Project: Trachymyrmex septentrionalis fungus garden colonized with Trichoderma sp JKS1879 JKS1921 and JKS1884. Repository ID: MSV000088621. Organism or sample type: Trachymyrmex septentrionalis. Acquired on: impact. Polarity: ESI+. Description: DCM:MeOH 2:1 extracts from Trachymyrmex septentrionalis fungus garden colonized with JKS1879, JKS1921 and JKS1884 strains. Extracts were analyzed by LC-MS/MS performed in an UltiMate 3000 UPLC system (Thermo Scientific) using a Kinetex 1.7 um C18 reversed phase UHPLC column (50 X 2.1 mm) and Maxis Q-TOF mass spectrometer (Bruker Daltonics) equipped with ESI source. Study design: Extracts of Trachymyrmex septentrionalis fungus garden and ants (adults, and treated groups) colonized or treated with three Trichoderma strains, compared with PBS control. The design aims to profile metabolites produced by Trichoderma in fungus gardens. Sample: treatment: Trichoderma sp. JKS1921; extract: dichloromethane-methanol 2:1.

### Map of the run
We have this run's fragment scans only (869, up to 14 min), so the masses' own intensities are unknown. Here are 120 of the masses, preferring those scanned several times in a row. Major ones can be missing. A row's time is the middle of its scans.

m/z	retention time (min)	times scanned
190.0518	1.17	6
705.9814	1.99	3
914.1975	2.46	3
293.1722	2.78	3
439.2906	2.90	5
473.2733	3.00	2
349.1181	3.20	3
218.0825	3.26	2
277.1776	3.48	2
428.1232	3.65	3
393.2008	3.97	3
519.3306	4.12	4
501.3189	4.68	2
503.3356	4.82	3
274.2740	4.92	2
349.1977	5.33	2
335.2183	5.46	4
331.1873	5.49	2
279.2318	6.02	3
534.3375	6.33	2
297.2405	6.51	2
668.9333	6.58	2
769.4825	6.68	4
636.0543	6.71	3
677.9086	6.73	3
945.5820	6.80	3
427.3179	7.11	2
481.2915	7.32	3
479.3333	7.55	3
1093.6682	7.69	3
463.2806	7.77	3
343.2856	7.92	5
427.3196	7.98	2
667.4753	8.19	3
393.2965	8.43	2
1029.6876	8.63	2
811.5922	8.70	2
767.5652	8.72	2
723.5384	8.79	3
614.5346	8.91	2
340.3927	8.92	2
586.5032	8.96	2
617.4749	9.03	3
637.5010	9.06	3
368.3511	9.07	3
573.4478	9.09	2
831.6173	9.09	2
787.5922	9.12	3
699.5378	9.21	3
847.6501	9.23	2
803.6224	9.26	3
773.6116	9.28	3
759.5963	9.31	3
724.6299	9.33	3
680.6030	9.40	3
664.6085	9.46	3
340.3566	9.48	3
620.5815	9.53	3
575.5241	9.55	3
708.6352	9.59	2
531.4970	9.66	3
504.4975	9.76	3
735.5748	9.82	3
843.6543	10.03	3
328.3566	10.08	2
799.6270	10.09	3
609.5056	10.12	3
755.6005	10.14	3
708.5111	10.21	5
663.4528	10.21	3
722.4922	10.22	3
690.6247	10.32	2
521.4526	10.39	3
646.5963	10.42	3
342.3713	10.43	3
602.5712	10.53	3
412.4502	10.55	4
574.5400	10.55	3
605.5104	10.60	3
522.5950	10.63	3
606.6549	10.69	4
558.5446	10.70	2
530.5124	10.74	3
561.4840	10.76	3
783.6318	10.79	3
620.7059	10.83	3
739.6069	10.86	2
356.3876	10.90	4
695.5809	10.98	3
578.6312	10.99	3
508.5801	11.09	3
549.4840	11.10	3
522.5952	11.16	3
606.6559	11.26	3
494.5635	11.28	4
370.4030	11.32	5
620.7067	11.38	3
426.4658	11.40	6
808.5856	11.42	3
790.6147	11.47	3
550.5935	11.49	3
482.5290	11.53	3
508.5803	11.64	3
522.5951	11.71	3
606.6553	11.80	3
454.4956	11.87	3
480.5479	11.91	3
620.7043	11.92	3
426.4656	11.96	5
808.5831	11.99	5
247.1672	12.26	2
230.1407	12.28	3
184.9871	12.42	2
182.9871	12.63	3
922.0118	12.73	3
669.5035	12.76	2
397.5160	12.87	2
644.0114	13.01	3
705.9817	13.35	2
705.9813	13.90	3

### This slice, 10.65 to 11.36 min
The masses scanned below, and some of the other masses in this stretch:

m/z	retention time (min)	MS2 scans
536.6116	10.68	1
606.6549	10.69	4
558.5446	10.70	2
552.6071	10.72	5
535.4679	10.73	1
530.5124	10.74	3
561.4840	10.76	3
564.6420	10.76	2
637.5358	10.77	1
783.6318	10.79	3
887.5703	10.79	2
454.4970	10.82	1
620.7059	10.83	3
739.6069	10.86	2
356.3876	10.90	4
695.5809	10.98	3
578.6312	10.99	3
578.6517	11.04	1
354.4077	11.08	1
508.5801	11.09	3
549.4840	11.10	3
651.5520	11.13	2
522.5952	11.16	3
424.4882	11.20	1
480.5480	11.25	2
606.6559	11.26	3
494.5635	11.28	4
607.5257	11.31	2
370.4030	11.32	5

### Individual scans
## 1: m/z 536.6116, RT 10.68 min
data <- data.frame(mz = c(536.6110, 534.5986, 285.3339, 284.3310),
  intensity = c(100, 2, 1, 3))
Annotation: The ion is C37H78N+. Class: Organonitrogen compounds.
Possible structures (probability):
  N-methyl-N-octadecyloctadecan-1-amine, CCCCCCCCCCCCCCCCCCN(C)CCCCCCCCCCCCCCCCCC as [M+H]+ (0.41)
  heptadecyl-dimethyl-octadecylazanium, CCCCCCCCCCCCCCCCCC[N+](C)(C)CCCCCCCCCCCCCCCCC as [M]+ (0.19)
  none of these (0.40)
Assigned peaks:
  284.3310 = C19H42N+
  536.6110 = precursor

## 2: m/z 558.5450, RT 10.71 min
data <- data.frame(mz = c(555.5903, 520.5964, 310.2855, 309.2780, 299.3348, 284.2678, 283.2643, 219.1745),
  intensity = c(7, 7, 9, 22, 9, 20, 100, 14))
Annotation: Best ion formula, uncertain: C34H72NO4+.
Assigned peaks:
  219.1745 = C15H23O+
  283.2643 = C18H35O2+
  299.3348 = C20H43O+

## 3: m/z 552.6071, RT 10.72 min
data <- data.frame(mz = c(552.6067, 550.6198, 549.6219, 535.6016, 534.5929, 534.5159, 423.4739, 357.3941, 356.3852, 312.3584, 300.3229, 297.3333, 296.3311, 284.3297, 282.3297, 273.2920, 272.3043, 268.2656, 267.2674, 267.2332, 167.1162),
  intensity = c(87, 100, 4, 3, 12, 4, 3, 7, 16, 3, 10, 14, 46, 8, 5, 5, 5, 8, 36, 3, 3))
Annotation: Best ion formula, uncertain: C37H78NO+.

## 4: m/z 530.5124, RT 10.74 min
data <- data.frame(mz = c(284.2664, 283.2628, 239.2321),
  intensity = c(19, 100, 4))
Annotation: Formula candidates: C32H68NO4+ 0.68.

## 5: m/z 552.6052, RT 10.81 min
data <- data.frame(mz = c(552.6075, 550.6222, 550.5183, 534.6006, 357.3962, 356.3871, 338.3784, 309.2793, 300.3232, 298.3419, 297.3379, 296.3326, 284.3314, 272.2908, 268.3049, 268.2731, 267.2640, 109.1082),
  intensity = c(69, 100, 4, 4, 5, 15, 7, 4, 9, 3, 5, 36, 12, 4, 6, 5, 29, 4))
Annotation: Best ion formula, uncertain: C37H78NO+.

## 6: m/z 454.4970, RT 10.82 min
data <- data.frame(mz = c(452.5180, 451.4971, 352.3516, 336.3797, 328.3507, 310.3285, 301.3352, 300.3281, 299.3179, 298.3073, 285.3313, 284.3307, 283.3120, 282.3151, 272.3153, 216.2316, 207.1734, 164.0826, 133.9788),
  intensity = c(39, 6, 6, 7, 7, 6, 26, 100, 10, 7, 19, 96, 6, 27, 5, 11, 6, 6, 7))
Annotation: Best ion formula, uncertain: C30H64NO+. A better scan would help confirm this.
Assigned peaks:
  282.3151 = C19H40N+ (loss of C11H24O)
  284.3307 = C19H42N+ (loss of C11H22O)
  300.3281 = C19H42NO+ (loss of C11H22)

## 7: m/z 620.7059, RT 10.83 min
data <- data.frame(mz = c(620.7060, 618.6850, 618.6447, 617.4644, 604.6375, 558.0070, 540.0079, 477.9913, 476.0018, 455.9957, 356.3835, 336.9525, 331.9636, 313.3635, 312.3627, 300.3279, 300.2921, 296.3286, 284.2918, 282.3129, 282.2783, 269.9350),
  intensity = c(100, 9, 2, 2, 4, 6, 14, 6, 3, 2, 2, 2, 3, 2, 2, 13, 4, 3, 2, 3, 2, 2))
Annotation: Likely inorganic or metal-containing ion. A better scan would help confirm this.

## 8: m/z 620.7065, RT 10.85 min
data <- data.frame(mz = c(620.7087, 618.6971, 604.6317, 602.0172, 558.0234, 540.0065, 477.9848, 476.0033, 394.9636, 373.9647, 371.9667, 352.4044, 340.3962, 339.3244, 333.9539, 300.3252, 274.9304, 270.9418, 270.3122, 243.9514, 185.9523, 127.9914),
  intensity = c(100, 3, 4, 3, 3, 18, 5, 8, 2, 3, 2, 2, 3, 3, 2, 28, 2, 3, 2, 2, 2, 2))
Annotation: Likely inorganic or metal-containing ion. A better scan would help confirm this.

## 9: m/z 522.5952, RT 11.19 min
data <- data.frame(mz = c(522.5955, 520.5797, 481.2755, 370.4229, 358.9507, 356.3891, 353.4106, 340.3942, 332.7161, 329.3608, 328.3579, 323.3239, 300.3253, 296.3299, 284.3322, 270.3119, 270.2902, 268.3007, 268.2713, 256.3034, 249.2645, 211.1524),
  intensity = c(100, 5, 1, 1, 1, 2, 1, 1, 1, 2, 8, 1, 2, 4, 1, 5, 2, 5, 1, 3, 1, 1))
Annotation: Best ion formula, uncertain: C36H76N+.

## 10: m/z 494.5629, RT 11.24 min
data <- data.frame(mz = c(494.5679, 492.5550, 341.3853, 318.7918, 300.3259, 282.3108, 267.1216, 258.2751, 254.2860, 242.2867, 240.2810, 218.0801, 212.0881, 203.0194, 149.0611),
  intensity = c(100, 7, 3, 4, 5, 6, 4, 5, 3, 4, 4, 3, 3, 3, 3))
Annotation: Best ion formula, uncertain: C34H72N+. A better scan would help confirm this.

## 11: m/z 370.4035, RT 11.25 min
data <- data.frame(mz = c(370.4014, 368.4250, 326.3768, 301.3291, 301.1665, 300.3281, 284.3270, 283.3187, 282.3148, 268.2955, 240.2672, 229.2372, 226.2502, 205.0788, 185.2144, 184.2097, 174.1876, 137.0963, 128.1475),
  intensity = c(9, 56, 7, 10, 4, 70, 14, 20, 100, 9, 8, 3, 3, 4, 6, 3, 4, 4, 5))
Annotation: Best ion formula, uncertain: C24H52NO+. A better scan would help confirm this.

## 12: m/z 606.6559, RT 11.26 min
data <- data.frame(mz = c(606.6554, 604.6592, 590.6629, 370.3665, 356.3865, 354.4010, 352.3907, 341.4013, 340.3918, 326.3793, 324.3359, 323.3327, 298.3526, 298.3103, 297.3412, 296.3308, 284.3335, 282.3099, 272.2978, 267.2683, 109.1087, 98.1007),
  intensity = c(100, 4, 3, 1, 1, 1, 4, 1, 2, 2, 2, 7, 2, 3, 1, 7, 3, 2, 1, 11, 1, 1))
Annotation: Formula candidates: C41H84NO+ 0.50. Under C41H84NO+: assigned product ions: 326.3793 C22H48N+, 323.3327 C22H43O+, 298.3103 C19H40NO+, 296.3308 C20H42N+, 284.3335 C19H42N+, 272.2978 C17H38NO+, 267.2683 C18H35O+.

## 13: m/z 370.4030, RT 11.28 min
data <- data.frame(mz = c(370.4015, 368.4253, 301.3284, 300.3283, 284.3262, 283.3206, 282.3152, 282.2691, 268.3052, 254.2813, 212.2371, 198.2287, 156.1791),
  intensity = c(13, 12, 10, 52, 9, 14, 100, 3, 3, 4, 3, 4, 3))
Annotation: Best ion formula, uncertain: C24H52NO+. A better scan would help confirm this.
Assigned peaks:
  282.3152 = C19H40N+ (loss of C5H12O)
  300.3283 = C19H42NO+ (loss of C5H10)

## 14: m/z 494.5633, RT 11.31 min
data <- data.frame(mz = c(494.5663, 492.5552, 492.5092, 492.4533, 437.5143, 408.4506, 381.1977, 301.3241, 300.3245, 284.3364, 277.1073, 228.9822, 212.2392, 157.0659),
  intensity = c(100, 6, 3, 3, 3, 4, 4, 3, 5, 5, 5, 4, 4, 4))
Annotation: Best ion formula, uncertain: C34H72N+. A better scan would help confirm this.

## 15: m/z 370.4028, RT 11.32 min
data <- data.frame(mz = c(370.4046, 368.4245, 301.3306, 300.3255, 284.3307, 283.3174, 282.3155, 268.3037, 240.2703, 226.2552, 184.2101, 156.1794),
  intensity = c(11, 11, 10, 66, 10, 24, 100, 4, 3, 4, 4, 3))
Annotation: The ion is C24H52NO+. Class: Organonitrogen compounds.
Assigned peaks:
  282.3155 = C19H40N+ (loss of C5H12O)
  284.3307 = C19H42N+ (loss of C5H10O)
  300.3255 = C19H42NO+ (loss of C5H10)
  370.4046 = precursor

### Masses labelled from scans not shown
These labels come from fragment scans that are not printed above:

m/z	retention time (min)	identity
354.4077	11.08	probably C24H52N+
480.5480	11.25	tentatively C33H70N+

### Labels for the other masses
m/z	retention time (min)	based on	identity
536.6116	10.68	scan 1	C37H78N+
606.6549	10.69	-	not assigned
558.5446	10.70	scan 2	tentatively C34H72NO4+
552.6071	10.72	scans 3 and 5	tentatively C37H78NO+
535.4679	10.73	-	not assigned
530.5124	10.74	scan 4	not assigned
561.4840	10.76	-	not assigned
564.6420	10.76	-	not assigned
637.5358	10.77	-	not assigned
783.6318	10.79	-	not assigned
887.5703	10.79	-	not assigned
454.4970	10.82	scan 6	tentatively C30H64NO+
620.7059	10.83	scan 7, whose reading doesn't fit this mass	not assigned
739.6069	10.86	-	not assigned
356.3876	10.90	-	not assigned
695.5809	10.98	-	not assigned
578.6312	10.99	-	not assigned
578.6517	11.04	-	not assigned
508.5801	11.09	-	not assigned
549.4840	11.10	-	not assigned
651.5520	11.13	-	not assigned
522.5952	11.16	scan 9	tentatively C36H76N+
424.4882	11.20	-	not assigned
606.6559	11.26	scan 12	not assigned
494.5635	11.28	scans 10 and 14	tentatively C34H72N+
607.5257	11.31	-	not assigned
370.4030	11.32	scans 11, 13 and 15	tentatively C24H52NO+